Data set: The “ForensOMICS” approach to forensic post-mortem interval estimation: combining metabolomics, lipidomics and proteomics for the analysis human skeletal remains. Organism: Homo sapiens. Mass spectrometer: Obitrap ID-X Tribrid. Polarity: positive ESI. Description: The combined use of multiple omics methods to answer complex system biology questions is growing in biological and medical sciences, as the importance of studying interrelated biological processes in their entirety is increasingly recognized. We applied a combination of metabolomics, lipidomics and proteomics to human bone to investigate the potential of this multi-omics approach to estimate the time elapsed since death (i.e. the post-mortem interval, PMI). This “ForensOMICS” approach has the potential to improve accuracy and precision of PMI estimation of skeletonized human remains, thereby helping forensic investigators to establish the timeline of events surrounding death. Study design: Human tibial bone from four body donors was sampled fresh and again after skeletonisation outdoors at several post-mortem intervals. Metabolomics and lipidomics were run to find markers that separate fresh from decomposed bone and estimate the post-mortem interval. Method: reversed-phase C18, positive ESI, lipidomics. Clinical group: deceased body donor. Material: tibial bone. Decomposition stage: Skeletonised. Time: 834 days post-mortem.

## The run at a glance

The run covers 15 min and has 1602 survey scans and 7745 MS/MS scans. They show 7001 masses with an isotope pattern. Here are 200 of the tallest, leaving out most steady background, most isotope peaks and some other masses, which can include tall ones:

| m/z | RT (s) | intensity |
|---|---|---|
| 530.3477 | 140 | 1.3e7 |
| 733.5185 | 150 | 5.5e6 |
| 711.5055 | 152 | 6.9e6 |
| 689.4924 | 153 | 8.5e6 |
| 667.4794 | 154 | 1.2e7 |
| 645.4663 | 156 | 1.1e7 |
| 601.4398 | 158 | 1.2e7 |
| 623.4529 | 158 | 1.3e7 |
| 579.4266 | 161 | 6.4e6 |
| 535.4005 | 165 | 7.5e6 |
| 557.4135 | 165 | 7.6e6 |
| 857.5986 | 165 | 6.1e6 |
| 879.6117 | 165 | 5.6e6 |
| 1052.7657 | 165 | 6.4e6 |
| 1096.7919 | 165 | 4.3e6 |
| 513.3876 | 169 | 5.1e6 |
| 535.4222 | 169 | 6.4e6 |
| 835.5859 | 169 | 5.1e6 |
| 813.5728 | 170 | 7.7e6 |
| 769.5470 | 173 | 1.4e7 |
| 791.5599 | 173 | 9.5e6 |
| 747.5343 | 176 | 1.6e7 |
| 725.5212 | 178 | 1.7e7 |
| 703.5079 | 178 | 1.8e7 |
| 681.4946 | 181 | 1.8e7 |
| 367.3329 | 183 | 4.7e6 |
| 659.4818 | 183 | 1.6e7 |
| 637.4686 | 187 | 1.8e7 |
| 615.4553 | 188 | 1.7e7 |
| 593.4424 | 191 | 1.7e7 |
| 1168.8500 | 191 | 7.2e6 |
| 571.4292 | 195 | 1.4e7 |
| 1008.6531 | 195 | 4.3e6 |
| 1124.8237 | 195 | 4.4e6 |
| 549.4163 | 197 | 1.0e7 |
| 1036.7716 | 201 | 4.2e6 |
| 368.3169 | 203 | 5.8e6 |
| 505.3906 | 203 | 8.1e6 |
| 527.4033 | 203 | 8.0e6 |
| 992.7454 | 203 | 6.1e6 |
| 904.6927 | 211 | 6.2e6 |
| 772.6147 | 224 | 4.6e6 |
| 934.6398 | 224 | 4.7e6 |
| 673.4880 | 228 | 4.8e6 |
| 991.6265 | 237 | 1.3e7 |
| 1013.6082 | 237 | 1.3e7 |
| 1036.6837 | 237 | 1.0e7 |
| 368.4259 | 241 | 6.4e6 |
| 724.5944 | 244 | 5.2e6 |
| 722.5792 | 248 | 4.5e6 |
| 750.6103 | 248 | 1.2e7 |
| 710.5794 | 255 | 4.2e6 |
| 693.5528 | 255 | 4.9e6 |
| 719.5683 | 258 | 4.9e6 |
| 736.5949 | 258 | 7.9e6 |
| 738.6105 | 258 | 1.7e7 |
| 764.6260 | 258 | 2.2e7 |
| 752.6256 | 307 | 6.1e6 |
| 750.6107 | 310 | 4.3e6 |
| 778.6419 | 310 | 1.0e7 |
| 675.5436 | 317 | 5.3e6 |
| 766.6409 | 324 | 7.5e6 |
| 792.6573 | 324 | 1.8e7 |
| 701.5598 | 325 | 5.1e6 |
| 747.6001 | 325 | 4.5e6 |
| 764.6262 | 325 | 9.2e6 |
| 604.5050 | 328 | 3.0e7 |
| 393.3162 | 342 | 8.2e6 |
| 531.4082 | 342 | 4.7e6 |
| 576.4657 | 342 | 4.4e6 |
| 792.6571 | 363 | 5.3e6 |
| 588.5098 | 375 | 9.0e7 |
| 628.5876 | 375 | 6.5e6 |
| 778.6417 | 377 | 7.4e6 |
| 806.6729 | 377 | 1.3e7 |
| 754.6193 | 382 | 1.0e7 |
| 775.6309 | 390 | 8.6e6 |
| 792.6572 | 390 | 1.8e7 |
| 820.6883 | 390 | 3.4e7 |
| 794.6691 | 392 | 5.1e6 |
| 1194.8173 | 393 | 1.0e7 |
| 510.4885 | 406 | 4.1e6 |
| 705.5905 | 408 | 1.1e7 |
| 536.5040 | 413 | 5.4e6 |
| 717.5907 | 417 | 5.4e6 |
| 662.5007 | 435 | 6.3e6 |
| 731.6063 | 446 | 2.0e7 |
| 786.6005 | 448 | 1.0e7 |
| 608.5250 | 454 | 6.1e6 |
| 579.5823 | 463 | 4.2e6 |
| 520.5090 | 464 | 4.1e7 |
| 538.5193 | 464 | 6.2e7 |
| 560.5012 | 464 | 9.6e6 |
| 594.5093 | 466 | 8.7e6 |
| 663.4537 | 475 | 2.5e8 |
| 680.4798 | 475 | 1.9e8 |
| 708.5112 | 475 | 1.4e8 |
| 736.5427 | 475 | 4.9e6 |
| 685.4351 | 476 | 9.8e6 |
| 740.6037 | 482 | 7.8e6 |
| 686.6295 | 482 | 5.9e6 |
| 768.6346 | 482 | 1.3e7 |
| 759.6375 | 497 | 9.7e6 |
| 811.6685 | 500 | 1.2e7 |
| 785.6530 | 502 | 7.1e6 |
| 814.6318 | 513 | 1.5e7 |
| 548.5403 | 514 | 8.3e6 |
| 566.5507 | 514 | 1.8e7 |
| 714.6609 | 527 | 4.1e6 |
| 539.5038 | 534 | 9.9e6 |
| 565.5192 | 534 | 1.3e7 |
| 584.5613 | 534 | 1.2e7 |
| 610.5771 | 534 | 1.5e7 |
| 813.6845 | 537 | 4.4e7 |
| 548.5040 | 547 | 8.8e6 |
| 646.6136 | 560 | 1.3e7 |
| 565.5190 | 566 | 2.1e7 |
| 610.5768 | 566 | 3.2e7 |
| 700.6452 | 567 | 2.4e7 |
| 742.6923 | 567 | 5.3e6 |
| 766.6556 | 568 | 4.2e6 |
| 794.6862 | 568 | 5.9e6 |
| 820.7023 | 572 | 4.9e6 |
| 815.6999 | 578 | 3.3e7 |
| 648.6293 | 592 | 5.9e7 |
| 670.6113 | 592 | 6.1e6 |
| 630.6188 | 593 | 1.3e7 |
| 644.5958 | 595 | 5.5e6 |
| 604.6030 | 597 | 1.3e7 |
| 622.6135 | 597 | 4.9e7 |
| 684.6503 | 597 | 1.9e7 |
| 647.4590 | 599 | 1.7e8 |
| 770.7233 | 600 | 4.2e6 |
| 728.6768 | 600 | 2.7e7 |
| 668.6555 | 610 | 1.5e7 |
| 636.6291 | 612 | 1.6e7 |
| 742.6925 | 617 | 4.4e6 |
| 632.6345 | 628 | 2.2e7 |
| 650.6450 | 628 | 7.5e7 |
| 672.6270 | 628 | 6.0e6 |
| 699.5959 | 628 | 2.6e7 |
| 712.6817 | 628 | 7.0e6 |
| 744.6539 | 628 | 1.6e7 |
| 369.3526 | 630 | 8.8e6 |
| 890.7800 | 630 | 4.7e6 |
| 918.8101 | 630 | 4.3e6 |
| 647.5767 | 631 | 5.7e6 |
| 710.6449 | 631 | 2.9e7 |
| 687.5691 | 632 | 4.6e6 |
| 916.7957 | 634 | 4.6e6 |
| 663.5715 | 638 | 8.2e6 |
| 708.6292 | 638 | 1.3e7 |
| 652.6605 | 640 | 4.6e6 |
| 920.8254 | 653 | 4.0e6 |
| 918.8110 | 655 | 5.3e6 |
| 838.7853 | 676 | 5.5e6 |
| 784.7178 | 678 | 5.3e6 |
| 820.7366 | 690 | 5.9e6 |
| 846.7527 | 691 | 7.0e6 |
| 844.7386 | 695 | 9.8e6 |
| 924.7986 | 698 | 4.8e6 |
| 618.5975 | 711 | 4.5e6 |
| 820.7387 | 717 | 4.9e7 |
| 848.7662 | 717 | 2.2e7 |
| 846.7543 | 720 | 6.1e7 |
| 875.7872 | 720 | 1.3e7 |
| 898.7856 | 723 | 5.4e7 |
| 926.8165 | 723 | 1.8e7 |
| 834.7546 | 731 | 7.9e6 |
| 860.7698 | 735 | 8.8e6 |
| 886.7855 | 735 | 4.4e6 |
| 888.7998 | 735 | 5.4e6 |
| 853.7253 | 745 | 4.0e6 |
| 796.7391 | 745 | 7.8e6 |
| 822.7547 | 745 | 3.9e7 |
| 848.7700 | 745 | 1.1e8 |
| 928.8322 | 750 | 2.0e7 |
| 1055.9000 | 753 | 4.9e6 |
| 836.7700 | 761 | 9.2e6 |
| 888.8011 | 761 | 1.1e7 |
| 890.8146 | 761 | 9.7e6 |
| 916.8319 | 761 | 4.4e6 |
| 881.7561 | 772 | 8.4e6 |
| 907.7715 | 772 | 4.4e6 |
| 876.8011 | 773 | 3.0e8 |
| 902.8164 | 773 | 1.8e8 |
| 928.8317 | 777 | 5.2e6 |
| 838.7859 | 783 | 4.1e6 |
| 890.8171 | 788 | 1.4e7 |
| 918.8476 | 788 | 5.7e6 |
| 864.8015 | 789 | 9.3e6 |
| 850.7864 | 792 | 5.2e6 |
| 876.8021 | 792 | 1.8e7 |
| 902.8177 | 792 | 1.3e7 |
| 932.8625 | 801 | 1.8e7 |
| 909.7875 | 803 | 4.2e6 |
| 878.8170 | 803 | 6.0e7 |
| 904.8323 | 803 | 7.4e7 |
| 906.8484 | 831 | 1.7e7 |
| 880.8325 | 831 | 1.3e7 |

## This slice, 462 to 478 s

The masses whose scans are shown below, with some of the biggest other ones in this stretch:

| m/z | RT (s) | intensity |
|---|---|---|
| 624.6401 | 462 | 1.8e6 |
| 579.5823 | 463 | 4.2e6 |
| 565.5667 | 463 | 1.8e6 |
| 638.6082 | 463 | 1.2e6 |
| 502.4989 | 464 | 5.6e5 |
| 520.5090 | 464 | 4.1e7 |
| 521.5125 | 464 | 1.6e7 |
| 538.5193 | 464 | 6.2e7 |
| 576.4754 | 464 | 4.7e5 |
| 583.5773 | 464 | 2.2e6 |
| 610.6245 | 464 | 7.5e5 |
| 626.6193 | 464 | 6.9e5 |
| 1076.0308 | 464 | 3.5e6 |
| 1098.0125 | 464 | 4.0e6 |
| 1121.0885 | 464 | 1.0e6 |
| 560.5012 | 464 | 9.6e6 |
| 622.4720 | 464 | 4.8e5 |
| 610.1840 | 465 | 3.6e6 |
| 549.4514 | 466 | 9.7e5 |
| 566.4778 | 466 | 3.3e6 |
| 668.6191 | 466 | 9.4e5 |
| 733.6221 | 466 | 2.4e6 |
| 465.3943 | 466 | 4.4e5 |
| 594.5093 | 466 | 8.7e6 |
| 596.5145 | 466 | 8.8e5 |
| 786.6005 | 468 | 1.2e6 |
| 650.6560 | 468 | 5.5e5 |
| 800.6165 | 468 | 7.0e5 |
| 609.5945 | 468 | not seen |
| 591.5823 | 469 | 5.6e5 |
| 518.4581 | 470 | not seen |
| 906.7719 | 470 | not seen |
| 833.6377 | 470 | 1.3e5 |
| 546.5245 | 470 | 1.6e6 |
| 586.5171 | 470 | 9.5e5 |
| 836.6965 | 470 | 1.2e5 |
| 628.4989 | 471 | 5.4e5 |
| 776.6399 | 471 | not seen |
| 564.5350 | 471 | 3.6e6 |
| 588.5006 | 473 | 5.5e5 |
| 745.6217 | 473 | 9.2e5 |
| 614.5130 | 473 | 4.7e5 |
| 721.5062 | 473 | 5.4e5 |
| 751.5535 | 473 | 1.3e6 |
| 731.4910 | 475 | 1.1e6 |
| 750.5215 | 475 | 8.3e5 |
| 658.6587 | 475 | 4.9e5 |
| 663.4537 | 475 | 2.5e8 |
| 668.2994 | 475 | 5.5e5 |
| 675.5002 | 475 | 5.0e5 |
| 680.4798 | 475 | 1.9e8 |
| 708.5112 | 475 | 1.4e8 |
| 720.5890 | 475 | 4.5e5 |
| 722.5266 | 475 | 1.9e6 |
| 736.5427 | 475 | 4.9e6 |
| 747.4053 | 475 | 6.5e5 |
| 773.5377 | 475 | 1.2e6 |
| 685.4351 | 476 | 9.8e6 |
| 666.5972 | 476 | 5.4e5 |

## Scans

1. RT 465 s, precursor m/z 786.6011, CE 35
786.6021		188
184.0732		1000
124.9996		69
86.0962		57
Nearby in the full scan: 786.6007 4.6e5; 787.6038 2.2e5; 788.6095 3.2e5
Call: [M+H]+ of PC 36:2, C44H84NO8P (rule-based lipid annotation).
Annotated peaks: 786.6021 C44H85NO8P+ (precursor); 184.0732 C5H15NO4P+; 124.9996 C2H6O4P+; 86.0962 C5H12N+

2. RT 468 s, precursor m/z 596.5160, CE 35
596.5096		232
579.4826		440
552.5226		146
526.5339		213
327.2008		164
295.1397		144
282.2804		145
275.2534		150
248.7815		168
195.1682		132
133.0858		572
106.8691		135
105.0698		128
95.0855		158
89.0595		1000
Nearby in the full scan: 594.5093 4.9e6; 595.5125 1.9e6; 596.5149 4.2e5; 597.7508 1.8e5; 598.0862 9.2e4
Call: Small ions: 105.0698 C8H9+, 95.0855 C7H11+, 89.0595 C4H9O2+. No formula scored well. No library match.

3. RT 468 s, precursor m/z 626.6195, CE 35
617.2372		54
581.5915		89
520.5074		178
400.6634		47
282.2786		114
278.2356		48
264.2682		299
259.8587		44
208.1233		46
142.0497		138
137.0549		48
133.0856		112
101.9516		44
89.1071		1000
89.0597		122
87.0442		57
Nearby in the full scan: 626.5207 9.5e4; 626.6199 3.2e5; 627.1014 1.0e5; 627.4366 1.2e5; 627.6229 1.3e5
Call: The ion is C38H80N3O3+. Another ion of the same compound would help confirm this. Estimated probability 0.95.
Annotated peaks: 282.2786 C18H36NO+; 264.2682 C18H34N+; 142.0497 C6H8NO3+; 89.1071 C4H13N2+; 87.0442 C4H7O2+

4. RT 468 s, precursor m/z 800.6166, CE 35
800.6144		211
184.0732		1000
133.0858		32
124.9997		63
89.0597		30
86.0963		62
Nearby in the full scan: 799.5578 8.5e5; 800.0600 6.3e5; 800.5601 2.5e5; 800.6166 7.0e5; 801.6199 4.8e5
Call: Ion C45H87NO8P+, likely [M+H]+ of C45H86NO8P; structure open. Estimated probability 0.97.
Annotated peaks: 800.6144 C45H87NO8P+ (precursor); 184.0732 C5H15NO4P+; 124.9997 C2H6O4P+; 86.0963 C5H12N+

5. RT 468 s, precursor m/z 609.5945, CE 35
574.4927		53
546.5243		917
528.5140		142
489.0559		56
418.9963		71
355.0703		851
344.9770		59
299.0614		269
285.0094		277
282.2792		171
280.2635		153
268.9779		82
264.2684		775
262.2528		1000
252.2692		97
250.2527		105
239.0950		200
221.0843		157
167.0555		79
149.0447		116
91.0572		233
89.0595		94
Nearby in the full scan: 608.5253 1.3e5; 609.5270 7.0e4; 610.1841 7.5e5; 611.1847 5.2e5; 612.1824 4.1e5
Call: A weak lead: Cer 38:2;O2, C38H73NO3, [M+NH4]+. Estimated probability 0.55.
Annotated peaks: 546.5243 C36H68NO2+; 528.5140 C36H66NO+; 282.2792 C18H36NO+; 280.2635 C18H34NO+; 264.2684 C18H34N+; 262.2528 C18H32N+; 252.2692 C17H34N+; 250.2527 C17H32N+

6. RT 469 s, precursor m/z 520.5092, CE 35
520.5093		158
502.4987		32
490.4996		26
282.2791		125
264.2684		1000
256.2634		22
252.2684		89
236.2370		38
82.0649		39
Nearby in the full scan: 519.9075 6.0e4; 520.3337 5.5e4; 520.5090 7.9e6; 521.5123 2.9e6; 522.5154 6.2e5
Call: The ion is C34H66NO2+. Estimated probability 1.00.
Annotated peaks: 520.5093 C34H66NO2+ (precursor); 282.2791 C18H36NO+; 264.2684 C18H34N+; 252.2684 C17H34N+

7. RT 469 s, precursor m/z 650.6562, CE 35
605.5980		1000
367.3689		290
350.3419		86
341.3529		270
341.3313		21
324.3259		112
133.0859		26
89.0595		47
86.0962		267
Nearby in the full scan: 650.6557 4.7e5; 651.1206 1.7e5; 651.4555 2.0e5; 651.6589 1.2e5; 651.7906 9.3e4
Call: Mass differences fit C2H7N to 605.5980. Candidate ion formulas, none certain: C41H84N3O2+, score 0.51. Assuming C41H84N3O2+: assigned ions: 605.5980 C39H77N2O2+, 367.3689 C23H47N2O+, 350.3419 C23H44NO+, 341.3529 C21H45N2O+, 324.3259 C21H42NO+, 86.0962 C5H12N+. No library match.

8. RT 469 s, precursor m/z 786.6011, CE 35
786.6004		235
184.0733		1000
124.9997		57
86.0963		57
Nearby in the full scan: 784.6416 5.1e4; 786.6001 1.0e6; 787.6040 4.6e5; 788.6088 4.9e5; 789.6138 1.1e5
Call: The ion is C44H85NO8P+. Estimated probability 1.00.
Annotated peaks: 786.6004 C44H85NO8P+ (precursor); 184.0733 C5H15NO4P+; 124.9997 C2H6O4P+; 86.0963 C5H12N+

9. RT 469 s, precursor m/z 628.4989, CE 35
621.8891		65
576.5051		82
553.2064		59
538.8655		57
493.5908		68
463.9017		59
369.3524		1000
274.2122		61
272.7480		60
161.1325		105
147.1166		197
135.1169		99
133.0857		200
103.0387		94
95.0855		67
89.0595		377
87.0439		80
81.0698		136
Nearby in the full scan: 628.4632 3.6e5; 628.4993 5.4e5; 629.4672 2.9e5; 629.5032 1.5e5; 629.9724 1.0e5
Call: Ion formula probably C32H70NO10+. This scan alone may not settle the call. Estimated probability 0.70.
Ranked candidates for C32H66O10 [M+NH4]+: CCCCCCCCCCCCCCOCCOCCOCCOCCOCCOCCOCCOCCOCCO: 27%; other: 73%
Annotated peaks: 161.1325 C12H17+; 147.1166 C11H15+; 135.1169 C10H15+; 103.0387 C4H7O3+; 95.0855 C7H11+; 89.0595 C4H9O2+; 87.0439 C4H7O2+; 81.0698 C6H9+

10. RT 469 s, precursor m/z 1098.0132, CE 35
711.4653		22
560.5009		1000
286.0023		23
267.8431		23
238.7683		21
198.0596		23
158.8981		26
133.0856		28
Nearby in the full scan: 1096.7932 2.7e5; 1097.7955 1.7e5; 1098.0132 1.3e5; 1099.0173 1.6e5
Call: The ion is C68H134N2NaO6+. Another ion of the same compound would help confirm this. Much of the strong signal is not assigned to this ion. The spectrum may be mixed.

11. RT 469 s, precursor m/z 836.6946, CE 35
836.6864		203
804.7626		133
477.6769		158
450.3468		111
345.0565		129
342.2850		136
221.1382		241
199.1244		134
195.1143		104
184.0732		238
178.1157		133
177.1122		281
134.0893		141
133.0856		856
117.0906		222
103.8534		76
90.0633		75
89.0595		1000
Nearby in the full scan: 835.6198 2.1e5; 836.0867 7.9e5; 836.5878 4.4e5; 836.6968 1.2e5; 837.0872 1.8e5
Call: Ion formula probably C50H94NO8+. The spectrum may be mixed.
Annotated peaks: 836.6864 C50H94NO8+ (precursor); 450.3468 C31H46O2+•; 117.0906 C6H13O2+

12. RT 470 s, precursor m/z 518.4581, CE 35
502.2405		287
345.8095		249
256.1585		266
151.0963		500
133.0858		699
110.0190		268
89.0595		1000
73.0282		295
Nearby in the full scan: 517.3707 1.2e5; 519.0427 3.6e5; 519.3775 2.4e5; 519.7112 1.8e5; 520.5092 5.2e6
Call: Small ions: 151.0963 C6H15O4+, 89.0595 C4H9O2+, 73.0282 C3H5O2+. No formula scored well. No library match.

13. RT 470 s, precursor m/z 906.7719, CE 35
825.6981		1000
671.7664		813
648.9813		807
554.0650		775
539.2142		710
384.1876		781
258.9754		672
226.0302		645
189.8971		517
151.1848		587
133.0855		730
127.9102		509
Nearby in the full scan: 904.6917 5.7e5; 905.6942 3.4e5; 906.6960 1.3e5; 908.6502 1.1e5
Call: Ion formula probably C55H104NO8+. This scan alone may not settle the call.

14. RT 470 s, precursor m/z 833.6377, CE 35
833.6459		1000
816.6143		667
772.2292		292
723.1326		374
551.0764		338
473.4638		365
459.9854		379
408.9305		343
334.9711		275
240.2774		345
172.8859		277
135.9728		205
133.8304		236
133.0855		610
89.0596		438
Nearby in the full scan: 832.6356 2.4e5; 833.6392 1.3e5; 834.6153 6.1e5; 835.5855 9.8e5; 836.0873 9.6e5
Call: Ion formula probably C42H90NO14+. What was isolated is the M+1 isotope of that ion.

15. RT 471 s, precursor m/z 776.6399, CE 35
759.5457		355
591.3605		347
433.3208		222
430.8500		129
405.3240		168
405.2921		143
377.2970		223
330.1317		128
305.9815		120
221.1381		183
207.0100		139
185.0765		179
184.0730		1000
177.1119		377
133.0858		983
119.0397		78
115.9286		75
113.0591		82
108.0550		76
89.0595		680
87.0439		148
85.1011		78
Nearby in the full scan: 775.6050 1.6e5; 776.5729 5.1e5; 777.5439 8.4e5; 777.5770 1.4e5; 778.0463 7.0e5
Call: Small ions: 108.0550 C5H6N3+, 89.0595 C4H9O2+, 87.0439 C4H7O2+, 85.1011 C6H13+. No formula scored well. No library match.

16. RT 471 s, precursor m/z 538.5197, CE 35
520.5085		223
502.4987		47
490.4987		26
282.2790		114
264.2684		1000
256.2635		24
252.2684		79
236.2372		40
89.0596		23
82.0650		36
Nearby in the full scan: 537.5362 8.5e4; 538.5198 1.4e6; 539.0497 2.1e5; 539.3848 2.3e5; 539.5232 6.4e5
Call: Level 3: Cer 18:1;O2/16:0 | C34H67NO3 | [M+H]+.
Annotated peaks: 520.5085 C34H66NO2+ loss of H2O; 502.4987 C34H64NO+ loss of 2 H2O; 282.2790 C18H36NO+; 264.2684 C18H34N+; 252.2684 C17H34N+

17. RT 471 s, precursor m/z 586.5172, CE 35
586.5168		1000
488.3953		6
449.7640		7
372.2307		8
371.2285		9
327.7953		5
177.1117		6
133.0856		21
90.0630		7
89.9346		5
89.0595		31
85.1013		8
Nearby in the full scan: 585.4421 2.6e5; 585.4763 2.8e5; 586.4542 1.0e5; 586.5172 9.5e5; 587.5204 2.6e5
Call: Lipid Cer 36:2;O2 (C36H69NO3, [M+Na]+); chains and positions are not fixed. Another ion of the same compound would help confirm this. Estimated probability 0.90.
Annotated peaks: 586.5168 C36H69NNaO3+ (precursor); 85.1013 C6H13+

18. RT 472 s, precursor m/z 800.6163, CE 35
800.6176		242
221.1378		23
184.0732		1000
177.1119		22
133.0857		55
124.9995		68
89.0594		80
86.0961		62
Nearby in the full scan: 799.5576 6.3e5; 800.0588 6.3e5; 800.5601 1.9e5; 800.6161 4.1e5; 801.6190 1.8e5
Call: Ion C45H87NO8P+, likely [M+H]+ of C45H86NO8P; structure open. Estimated probability 0.95.
Annotated peaks: 800.6176 C45H87NO8P+ (precursor); 184.0732 C5H15NO4P+; 124.9995 C2H6O4P+; 86.0961 C5H12N+

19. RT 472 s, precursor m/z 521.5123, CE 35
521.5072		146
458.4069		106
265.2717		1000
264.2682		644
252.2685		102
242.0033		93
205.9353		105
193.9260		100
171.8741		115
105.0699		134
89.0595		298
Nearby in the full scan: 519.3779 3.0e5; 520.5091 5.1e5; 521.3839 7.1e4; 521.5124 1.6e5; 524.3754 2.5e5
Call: Ion formula probably C34H66NO2+. What was isolated is the M+1 isotope of that ion.

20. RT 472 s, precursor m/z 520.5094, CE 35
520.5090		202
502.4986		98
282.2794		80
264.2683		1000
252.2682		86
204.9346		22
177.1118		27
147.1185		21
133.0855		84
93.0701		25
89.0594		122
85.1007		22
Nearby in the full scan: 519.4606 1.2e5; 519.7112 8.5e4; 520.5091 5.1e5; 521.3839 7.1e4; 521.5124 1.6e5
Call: Elutes with scan 16, and together they fit one molecule, C34H67NO3, as [M+H]+ there and [M+H-H2O]+ here. So this ion is probably C34H66NO2+.
Annotated peaks: 520.5090 C34H66NO2+ (precursor); 502.4986 C34H64NO+ loss of H2O; 282.2794 C18H36NO+; 264.2683 C18H34N+; 252.2682 C17H34N+

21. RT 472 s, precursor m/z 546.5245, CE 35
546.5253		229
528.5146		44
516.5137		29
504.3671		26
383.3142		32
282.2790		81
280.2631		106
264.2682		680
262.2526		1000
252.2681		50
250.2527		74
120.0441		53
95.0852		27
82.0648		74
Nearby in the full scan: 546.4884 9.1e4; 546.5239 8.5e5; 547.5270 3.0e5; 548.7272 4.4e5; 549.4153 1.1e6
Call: The ion is C36H68NO2+. Estimated probability 1.00.
Annotated peaks: 546.5253 C36H68NO2+ (precursor); 528.5146 C36H66NO+ loss of H2O; 282.2790 C18H36NO+; 280.2631 C18H34NO+; 264.2682 C18H34N+; 262.2526 C18H32N+; 252.2681 C17H34N+; 250.2527 C17H32N+; 120.0441 C7H6NO+; 82.0648 C5H8N+

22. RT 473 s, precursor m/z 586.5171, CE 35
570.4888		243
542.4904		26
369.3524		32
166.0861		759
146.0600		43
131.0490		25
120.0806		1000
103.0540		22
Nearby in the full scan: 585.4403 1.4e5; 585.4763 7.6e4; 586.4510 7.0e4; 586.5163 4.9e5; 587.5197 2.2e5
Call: A weak lead: Cer 36:2;O2, C36H69NO3, [M+Na]+. Another ion of the same compound would help confirm this. Estimated probability 0.61.
Annotated peaks: 166.0861 C9H12NO2+; 120.0806 C8H10N+

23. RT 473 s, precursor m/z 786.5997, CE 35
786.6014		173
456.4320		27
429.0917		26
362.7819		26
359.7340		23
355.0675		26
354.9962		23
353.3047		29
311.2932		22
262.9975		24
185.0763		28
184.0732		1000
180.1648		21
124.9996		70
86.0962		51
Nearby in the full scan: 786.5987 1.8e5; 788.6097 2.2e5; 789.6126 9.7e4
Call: Level 3: PC 36:2 | C44H84NO8P | [M+H]+.
Annotated peaks: 786.6014 C44H85NO8P+ (precursor); 184.0732 C5H15NO4P+; 124.9996 C2H6O4P+; 86.0962 C5H12N+

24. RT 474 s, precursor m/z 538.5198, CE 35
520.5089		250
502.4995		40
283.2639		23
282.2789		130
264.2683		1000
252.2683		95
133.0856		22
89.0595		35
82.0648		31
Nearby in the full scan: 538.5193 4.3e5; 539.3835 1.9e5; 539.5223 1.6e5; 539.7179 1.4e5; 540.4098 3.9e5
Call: Cer 18:1;O2/16:0, C34H67NO3, [M+H]+; ceramide by its class-specific fragments.
Annotated peaks: 520.5089 C34H66NO2+ loss of H2O; 502.4995 C34H64NO+ loss of 2 H2O; 282.2789 C18H36NO+; 264.2683 C18H34N+; 252.2683 C17H34N+

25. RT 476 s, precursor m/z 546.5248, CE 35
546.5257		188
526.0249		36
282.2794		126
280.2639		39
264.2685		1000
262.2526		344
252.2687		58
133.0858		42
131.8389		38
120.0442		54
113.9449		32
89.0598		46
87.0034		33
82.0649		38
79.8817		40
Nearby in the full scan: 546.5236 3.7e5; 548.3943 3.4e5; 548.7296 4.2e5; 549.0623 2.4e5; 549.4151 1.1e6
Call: The ion is C36H68NO2+. Estimated probability 1.00.
Annotated peaks: 546.5257 C36H68NO2+ (precursor); 282.2794 C18H36NO+; 264.2685 C18H34N+; 262.2526 C18H32N+; 252.2687 C17H34N+; 120.0442 C7H6NO+

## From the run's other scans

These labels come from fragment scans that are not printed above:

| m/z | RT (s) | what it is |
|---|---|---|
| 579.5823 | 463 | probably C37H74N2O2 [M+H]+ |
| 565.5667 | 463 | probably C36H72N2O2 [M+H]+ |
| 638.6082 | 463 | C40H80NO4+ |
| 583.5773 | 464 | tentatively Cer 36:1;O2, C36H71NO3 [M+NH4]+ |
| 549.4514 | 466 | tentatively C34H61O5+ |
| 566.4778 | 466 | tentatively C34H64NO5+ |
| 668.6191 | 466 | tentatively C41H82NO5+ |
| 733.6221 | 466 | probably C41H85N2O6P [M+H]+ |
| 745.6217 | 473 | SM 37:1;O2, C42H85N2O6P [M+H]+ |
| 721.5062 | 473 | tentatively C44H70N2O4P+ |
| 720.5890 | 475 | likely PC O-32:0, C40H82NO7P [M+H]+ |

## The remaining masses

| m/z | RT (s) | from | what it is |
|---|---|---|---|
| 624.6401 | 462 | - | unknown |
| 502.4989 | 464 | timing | probably [M+H-2H2O]+ of the molecule that gives 538.5193 (Cer 18:1;O2/16:0) |
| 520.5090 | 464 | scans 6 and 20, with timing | probably [M+H-H2O]+ of the molecule that gives 538.5193 (Cer 18:1;O2/16:0) |
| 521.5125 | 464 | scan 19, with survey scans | probably an isotope peak of 520.5090 |
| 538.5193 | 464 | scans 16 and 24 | Cer 18:1;O2/16:0, C34H67NO3 [M+H]+ |
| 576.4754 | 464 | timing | probably [M+K]+ of the molecule that gives 538.5193 (Cer 18:1;O2/16:0) |
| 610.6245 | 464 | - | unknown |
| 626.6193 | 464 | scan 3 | probably C38H80N3O3+ |
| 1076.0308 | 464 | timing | probably [2M+H]+ of the molecule that gives 538.5193 (Cer 18:1;O2/16:0) |
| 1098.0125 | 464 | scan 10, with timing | probably [2M+Na]+ of the molecule that gives 538.5193 (Cer 18:1;O2/16:0) |
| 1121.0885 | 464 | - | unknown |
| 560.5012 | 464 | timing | probably [M+Na]+ of the molecule that gives 538.5193 (Cer 18:1;O2/16:0) |
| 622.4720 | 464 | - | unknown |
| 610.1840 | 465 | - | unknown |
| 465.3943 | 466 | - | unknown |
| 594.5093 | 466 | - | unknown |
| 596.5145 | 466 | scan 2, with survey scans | probably an isotope peak of 594.5093 |
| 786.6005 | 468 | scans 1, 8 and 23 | PC 36:2, C44H84NO8P [M+H]+ |
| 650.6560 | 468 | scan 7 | unknown |
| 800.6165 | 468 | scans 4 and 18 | probably C45H86NO8P [M+H]+ |
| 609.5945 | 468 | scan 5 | tentatively Cer 38:2;O2, C38H73NO3 [M+NH4]+ (not in the survey scan, so doubtful) |
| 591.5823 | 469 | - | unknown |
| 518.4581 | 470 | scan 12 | unknown |
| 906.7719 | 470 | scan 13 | tentatively C55H104NO8+ (not in the survey scan, so doubtful) |
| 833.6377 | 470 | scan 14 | perhaps an isotope peak of C42H90NO14+ |
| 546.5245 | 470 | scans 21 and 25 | C36H68NO2+ |
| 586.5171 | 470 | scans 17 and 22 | likely Cer 36:2;O2, C36H69NO3 [M+Na]+ |
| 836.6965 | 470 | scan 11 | tentatively C50H94NO8+ (the spectrum may be mixed) |
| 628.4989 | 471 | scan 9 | tentatively C32H70NO10+ |
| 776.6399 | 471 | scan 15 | unknown |
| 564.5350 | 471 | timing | probably [M+H]+ of the molecule that gives 586.5171 (likely Cer 36:2;O2) |
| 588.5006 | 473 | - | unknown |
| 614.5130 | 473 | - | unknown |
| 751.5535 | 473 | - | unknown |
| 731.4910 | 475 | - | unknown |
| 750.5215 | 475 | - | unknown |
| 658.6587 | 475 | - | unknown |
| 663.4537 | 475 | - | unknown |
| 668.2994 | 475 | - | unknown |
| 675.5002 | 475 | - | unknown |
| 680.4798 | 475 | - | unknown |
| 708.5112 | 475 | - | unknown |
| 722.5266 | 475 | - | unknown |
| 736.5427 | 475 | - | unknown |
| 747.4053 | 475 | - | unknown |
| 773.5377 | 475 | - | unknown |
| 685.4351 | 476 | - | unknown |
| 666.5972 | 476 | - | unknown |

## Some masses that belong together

- At 464 s, 7 masses probably come from one molecule, Cer 18:1;O2/16:0 (C34H67NO3): 538.5193 [M+H]+, 560.5012 [M+Na]+, 576.4754 [M+K]+, 520.5090 [M+H-H2O]+, 502.4989 [M+H-2H2O]+, 1076.0308 [2M+H]+ and 1098.0125 [2M+Na]+.
- At 470 s, 2 masses probably come from one molecule, likely Cer 36:2;O2 (C36H69NO3): 586.5171 [M+Na]+ and 564.5350 [M+H]+.